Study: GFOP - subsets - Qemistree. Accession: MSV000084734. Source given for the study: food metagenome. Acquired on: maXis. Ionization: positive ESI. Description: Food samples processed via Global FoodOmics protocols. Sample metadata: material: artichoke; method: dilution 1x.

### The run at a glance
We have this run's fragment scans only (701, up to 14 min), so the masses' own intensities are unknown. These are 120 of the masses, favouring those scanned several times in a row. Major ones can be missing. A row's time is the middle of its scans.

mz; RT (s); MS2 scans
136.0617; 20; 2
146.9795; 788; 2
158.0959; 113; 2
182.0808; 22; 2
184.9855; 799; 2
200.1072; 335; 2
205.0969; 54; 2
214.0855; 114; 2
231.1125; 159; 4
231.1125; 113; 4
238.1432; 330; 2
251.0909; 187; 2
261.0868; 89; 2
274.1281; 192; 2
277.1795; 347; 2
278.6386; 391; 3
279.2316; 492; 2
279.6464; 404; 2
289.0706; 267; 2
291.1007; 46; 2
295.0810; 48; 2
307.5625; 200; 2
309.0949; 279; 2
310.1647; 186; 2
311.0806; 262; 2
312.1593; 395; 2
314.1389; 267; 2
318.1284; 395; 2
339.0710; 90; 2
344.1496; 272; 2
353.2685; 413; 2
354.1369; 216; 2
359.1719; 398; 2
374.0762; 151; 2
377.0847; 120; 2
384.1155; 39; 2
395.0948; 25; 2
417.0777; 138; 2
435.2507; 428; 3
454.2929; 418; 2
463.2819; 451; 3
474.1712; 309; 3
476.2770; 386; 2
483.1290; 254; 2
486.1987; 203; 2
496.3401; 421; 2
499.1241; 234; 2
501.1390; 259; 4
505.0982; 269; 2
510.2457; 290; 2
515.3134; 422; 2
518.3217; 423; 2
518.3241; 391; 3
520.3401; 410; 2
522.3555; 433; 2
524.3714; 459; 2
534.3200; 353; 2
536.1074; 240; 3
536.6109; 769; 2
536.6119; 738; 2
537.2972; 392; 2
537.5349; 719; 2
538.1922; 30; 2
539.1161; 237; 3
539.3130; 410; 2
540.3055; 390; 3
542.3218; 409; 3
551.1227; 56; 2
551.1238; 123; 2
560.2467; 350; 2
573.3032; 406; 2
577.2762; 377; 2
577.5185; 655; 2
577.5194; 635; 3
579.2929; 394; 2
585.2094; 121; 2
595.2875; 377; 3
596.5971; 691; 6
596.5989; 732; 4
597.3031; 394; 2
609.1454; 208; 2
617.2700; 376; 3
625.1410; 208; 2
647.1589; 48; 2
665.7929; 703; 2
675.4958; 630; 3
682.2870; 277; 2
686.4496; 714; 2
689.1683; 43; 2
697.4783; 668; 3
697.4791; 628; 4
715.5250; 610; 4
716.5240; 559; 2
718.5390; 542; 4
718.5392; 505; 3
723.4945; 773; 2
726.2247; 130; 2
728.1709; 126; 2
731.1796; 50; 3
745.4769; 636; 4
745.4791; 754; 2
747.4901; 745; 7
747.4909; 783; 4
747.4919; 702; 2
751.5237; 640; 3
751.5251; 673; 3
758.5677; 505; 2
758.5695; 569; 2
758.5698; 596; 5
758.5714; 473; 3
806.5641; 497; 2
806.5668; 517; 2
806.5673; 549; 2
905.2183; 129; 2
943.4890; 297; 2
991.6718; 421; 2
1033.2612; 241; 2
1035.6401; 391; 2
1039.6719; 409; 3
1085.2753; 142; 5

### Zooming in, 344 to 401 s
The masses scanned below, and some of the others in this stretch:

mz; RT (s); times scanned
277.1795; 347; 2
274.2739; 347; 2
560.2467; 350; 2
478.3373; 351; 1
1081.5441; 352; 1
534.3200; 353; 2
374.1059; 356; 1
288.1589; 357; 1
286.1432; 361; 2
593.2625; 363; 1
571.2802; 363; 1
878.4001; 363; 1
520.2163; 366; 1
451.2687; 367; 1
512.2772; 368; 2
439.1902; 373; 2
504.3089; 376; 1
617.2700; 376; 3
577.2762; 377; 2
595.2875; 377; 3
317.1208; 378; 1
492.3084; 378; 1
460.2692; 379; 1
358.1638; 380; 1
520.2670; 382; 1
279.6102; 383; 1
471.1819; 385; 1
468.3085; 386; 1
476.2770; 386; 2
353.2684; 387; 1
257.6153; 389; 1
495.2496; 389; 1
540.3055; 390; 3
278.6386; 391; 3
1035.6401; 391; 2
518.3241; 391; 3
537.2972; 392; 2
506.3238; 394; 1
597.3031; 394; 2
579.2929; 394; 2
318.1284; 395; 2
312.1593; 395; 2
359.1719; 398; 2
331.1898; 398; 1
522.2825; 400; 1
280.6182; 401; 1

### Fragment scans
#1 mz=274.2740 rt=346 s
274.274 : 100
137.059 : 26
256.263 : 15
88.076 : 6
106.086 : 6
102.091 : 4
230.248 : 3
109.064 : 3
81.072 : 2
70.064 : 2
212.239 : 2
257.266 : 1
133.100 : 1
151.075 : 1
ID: Composition C16H36NO2+; not identified further.
Peaks:
230.248: C14H32NO+
256.263: C16H34NO+
274.274: precursor

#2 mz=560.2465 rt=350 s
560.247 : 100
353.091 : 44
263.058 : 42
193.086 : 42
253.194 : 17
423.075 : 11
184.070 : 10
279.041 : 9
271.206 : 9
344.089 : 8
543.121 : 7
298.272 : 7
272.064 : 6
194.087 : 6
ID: Unassigned.

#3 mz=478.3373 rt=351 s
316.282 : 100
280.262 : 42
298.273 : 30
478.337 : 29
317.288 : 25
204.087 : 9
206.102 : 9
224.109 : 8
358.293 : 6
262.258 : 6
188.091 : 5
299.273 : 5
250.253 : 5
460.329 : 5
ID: Likely formula C24H47NO8 ([M+H]+, ion C24H48NO8+).

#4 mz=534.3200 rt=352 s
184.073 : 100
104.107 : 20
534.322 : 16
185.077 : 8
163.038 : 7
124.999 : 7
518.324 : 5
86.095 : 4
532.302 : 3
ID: Likely the lipid PC 18:2 (C26H48NO8P, [M+H]+).
Peaks:
104.107: C5H14NO+
124.999: C2H6O4P+
163.038: C9H7O3+
184.073: C5H15NO4P+
534.322: precursor

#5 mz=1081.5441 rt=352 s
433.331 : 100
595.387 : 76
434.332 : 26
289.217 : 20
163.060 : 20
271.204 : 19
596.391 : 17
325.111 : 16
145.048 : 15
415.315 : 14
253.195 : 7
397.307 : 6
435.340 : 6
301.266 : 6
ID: Tentatively CC(CCC1(O)OC2CC3C4CCC5CC(OC6OC(CO)C(OC7OC(CO)C(O)C(O)C7OC7OC(CO)C(O)C(O)C7O)C(O)C6O)C(O)CC5(C)C4CCC3(C)C2C1C)COC1OC(CO)C(O)C(O)C1O or a related isomer (C51H86O25, [M+H-H2O]+). Likely class: Steroids and steroid derivatives.
Peaks:
163.060: C6H11O5+
253.195: C19H25+
271.204: C19H27O+
289.217: C19H29O2+
325.111: C12H21O10+
433.331: C27H45O4+

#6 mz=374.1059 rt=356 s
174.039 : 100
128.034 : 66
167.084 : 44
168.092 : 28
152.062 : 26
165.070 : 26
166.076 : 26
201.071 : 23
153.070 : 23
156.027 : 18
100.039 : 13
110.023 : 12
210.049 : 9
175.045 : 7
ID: By mass alone: 128.034 C5H6NO3+, 110.023 C5H4NO2+, 100.039 C4H6NO2+.

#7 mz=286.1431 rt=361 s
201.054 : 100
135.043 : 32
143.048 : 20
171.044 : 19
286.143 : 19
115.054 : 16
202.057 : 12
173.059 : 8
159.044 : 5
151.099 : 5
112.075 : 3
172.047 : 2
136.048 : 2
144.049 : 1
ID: Piperine, C17H19NO3, [M+H]+, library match (level 2). SMILES O=C(C=CC=Cc1ccc2c(c1)OCO2)N1CCCCC1. Class: Alkaloids and derivatives.
Peaks:
112.075: C6H10NO+
115.054: C9H7+
135.043: C8H7O2+
143.048: C10H7O+
159.044: C10H7O2+
171.044: C11H7O2+
173.059: C11H9O2+
201.054: C12H9O3+
286.143: precursor

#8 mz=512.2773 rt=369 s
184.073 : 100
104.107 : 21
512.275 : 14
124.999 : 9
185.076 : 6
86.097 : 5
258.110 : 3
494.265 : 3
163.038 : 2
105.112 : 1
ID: By mass alone: 104.107 C5H14NO+, 86.097 C5H12N+.

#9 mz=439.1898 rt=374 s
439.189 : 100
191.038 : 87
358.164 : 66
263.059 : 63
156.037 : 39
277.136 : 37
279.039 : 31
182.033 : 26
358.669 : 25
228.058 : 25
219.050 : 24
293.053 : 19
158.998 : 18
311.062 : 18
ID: Losses from the precursor: C6H10O5 to 277.136.

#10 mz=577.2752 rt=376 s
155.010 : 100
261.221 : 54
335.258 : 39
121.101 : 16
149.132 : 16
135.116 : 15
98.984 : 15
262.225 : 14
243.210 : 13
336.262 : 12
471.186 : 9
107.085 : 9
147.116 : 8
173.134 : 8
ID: Ion formula probably C27H46O11P+.
Peaks:
98.984: H4O4P+
107.085: C8H11+
121.101: C9H13+
135.116: C10H15+
147.116: C11H15+
149.132: C11H17+
155.010: C3H8O5P+
243.210: C18H27+
261.221: C18H29O+
335.258: C21H35O3+

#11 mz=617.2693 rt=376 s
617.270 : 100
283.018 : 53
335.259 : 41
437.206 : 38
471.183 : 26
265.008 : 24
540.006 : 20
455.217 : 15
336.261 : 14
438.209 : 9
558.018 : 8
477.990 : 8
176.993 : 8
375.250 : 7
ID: Likely formula C27H47O12P ([M+Na]+, ion C27H47NaO12P+). Likely class: Glycerophospholipids.
Peaks:
176.993: C3H7NaO5P+
265.008: C6H11NaO8P+
283.018: C6H13NaO9P+
335.259: C21H35O3+
437.206: C21H35NaO6P+
455.217: C21H37NaO7P+
617.270: precursor

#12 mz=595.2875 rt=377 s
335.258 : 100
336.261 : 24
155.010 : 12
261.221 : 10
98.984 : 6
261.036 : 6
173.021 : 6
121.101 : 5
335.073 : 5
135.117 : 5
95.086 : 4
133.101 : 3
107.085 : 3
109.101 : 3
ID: Comes out with scan 11, and the two masses fit one molecule, C27H47O12P, as [M+Na]+ there and [M+H]+ here. Likely the lipid LPI 18:3 (C27H47O12P, [M+H]+).
Peaks:
98.984: H4O4P+
121.101: C9H13+
135.117: C10H15+
155.010: C3H8O5P+
173.021: C3H10O6P+
261.036: C6H14O9P+
261.221: C18H29O+
335.073: C9H20O11P+
335.258: C21H35O3+

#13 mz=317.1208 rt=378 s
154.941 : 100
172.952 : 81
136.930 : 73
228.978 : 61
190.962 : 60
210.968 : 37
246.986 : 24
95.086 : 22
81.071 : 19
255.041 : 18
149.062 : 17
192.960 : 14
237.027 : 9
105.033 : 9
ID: Unknown.

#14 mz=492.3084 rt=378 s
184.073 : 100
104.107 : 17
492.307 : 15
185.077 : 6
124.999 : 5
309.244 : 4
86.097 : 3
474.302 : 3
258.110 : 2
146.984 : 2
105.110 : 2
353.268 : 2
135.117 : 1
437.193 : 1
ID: Tentatively the lipid LPC 16:2 (C24H46NO7P, [M+H]+).
Peaks:
104.107: C5H14NO+
124.999: C2H6O4P+
184.073: C5H15NO4P+
492.307: precursor

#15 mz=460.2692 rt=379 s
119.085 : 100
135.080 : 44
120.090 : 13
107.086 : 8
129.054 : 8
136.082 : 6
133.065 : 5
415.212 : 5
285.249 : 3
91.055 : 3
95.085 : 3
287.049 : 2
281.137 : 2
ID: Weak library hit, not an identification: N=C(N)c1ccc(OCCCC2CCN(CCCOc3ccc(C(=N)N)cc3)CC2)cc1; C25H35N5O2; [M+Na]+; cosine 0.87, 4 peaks. Ranked ion formulas (unconfirmed): C26H38NO6+ 0.77. Assuming C26H38NO6+: peaks explained: 415.212 C24H31O6+, 135.080 C9H11O+, 133.065 C9H9O+, 129.054 C6H9O3+, 119.085 C9H11+, 107.086 C8H11+.

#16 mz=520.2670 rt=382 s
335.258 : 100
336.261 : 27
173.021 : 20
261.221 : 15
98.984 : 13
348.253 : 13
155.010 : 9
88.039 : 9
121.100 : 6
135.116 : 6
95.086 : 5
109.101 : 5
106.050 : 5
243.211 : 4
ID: Likely the lipid LPS 18:3 (C24H42NO9P, [M+H]+).
Peaks:
88.039: C3H6NO2+
95.086: C7H11+
98.984: H4O4P+
106.050: C3H8NO3+
109.101: C8H13+
121.100: C9H13+
135.116: C10H15+
155.010: C3H8O5P+
173.021: C3H10O6P+
243.211: C18H27+
261.221: C18H29O+
335.258: C21H35O3+
348.253: C21H34NO3+

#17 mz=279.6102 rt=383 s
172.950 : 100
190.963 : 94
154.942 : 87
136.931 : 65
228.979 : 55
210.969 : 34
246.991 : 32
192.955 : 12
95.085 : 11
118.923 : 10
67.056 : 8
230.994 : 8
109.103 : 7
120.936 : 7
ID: Likely inorganic or metal-containing ion.

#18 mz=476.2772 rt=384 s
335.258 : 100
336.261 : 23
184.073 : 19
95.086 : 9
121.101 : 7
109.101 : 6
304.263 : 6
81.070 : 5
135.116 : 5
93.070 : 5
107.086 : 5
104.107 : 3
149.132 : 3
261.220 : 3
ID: Composition C23H43NO7P+; not identified further. Likely class: Glycerophospholipids.
Peaks:
81.070: C6H9+
93.070: C7H9+
95.086: C7H11+
107.086: C8H11+
109.101: C8H13+
121.101: C9H13+
135.116: C10H15+
184.073: C5H15NO4P+
304.263: C20H34NO+
335.258: C21H35O3+

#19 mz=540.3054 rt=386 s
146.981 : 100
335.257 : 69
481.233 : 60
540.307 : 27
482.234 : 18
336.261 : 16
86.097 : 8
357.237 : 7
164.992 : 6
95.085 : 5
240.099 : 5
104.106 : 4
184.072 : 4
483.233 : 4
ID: Likely formula C26H48NO7P ([M+Na]+, ion C26H48NNaO7P+). Likely class: Glycerophospholipids.
Peaks:
86.097: C5H12N+
95.085: C7H11+
104.106: C5H14NO+
146.981: C2H5NaO4P+
164.992: C2H7NaO5P+
335.257: C21H35O3+
481.233: C23H39NaO7P+
540.307: precursor

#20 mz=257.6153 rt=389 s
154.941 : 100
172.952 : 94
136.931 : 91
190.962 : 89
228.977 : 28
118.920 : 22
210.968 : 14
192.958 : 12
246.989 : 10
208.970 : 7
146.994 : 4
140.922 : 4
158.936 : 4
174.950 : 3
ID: Likely inorganic or metal-containing ion.

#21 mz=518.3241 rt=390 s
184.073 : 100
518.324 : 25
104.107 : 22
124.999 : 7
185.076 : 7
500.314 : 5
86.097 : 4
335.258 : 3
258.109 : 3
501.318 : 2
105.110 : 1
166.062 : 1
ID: Elutes with scan 19, and the two masses fit one molecule, C26H48NO7P, as [M+Na]+ there and [M+H]+ here. LPC 18:3, C26H48NO7P, [M+H]+; lysophosphatidylcholine by its class-specific fragments.
Peaks:
86.097: C5H12N+
104.107: C5H14NO+
124.999: C2H6O4P+
184.073: C5H15NO4P+
500.314: C26H47NO6P+
518.324: precursor

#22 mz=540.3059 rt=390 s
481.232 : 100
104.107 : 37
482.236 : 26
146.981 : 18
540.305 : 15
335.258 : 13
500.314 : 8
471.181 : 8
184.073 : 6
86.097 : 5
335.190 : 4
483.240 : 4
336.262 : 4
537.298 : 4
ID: Appears at about the same time as scan 21, and together they fit one molecule, C26H48NO7P, as [M+H]+ there and [M+Na]+ here. That would make the ion C26H48NNaO7P+.
Peaks:
86.097: C5H12N+
104.107: C5H14NO+
146.981: C2H5NaO4P+
335.258: C21H35O3+
481.232: C23H39NaO7P+
500.314: C26H47NO6P+

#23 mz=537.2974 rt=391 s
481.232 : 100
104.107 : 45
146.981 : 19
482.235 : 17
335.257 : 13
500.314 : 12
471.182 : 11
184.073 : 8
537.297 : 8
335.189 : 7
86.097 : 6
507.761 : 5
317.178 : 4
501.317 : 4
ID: Losses from the precursor: C4H8 to 481.232. By mass alone: 104.107 C5H14NO+, 86.097 C5H12N+.

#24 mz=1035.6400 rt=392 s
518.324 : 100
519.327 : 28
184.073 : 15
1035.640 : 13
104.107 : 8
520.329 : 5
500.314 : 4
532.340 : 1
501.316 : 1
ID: Comes out with scan 21, and together they fit one molecule, C26H48NO7P, as [M+H]+ there and [2M+H]+ here. So this ion is probably C52H97N2O14P2+.
Peaks:
104.107: C5H14NO+
184.073: C5H15NO4P+
1035.640: precursor

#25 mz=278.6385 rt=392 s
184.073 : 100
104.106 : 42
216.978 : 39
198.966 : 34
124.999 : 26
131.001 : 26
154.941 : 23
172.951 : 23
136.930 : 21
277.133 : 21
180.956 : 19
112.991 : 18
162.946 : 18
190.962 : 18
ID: No annotation.

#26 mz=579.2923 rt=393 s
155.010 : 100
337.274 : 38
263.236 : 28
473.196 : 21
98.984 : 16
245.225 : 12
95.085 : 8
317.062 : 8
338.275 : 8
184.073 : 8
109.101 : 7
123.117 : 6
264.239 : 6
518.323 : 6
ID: Ion formula probably C27H48O11P+. Likely class: Glycerophospholipids.
Peaks:
95.085: C7H11+
98.984: H4O4P+
109.101: C8H13+
123.117: C9H15+
155.010: C3H8O5P+
245.225: C18H29+
263.236: C18H31O+
317.062: C9H18O10P+
337.274: C21H37O3+

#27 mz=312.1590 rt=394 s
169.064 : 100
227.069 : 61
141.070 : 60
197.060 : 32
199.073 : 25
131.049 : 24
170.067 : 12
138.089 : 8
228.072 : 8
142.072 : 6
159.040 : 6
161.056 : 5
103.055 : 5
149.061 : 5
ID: Composition C19H22NO3+; not identified further. Likely class: Benzodioxoles.
Peaks:
131.049: C9H7O+
141.070: C11H9+
169.064: C12H9O+
197.060: C13H9O2+
227.069: C14H11O3+

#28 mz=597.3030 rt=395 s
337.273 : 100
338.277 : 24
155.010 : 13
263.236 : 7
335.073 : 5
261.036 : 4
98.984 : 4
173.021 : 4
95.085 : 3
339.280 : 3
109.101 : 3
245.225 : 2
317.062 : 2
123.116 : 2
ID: Tentatively the lipid LPI 18:2 (C27H49O12P, [M+H]+).
Peaks:
98.984: H4O4P+
155.010: C3H8O5P+
173.021: C3H10O6P+
261.036: C6H14O9P+
263.236: C18H31O+
335.073: C9H20O11P+
337.273: C21H37O3+

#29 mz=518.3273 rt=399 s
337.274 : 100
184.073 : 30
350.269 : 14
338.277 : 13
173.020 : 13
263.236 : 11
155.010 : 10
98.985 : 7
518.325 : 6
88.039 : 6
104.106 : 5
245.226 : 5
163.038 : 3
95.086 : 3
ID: This mass peaks at the same time as that of scan 19, and together they fit one molecule, C26H48NO7P, as [M+Na]+ there and [M+H]+ here. The ion is then C26H49NO7P+.
Peaks:
88.039: C3H6NO2+
98.985: H4O4P+
104.106: C5H14NO+
155.010: C3H8O5P+
173.020: C3H10O6P+
184.073: C5H15NO4P+
245.226: C18H29+
263.236: C18H31O+
337.274: C21H37O3+
350.269: C21H36NO3+
518.325: precursor

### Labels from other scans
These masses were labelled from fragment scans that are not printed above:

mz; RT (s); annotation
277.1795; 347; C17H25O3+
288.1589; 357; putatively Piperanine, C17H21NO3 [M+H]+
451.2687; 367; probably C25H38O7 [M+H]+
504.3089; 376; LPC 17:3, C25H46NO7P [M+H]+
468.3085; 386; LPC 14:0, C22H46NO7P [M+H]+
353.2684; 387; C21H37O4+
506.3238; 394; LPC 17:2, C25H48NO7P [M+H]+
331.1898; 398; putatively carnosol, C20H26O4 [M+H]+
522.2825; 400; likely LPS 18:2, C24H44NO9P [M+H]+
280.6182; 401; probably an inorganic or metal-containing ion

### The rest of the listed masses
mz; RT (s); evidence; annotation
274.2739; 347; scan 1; C16H36NO2+
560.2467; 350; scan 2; not assigned
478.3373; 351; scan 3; probably C24H47NO8 [M+H]+
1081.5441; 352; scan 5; tentatively CC(CCC1(O)OC2CC3C4CCC5CC(OC6OC(CO)C(OC7OC(CO)C(O)C(O)C7OC7OC(CO)C(O)C(O)C7O)C(O)C6O)C(O)CC5(C)C4CCC3(C)C2C1C)COC1OC(CO)C(O)C(O)C1O or an isomer, C51H86O25 [M+H-H2O]+
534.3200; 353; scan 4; likely PC 18:2, C26H48NO8P [M+H]+
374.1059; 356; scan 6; not assigned
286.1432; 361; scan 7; putatively Piperine, C17H19NO3 [M+H]+
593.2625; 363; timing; probably [2M+Na]+ of the molecule that gives 286.1432 (putatively Piperine)
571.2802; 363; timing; probably [2M+H]+ of the molecule that gives 286.1432 (putatively Piperine)
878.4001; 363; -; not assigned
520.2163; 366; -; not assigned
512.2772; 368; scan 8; not assigned
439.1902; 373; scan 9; not assigned
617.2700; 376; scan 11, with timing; probably [M+Na]+ of the molecule that gives 595.2875 (likely LPI 18:3)
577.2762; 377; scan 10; tentatively C27H46O11P+
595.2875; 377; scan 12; likely LPI 18:3, C27H47O12P [M+H]+
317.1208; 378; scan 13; not assigned
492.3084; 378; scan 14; tentatively LPC 16:2, C24H46NO7P [M+H]+
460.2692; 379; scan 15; not assigned
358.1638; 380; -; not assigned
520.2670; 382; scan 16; likely LPS 18:3, C24H42NO9P [M+H]+
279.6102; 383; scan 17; probably an inorganic or metal-containing ion
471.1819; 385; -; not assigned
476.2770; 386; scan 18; C23H43NO7P+
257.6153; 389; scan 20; probably an inorganic or metal-containing ion
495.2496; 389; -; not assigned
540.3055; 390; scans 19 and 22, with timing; probably [M+Na]+ of the molecule that gives 518.3241 (LPC 18:3)
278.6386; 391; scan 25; not assigned
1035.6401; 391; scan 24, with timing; probably [2M+H]+ of the molecule that gives 518.3241 (LPC 18:3)
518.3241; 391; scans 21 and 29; LPC 18:3, C26H48NO7P [M+H]+
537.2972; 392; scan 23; not assigned
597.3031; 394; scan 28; tentatively LPI 18:2, C27H49O12P [M+H]+
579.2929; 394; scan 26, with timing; probably [M+H-H2O]+ of the molecule that gives 597.3031 (tentatively LPI 18:2)
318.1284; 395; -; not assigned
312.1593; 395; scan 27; C19H22NO3+
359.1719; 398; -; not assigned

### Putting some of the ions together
- At 361 s, 3 masses probably come from one molecule, putatively Piperine (C17H19NO3): 286.1432 [M+H]+, 571.2802 [2M+H]+ and 593.2625 [2M+Na]+.
- At 377 s, 2 masses probably come from one molecule, likely LPI 18:3 (C27H47O12P): 595.2875 [M+H]+ and 617.2700 [M+Na]+.
- At 391 s, 3 masses probably come from one molecule, LPC 18:3 (C26H48NO7P): 518.3241 [M+H]+, 540.3055 [M+Na]+ and 1035.6401 [2M+H]+.
- At 394 s, 2 masses probably come from one molecule, tentatively LPI 18:2 (C27H49O12P): 597.3031 [M+H]+ and 579.2929 [M+H-H2O]+.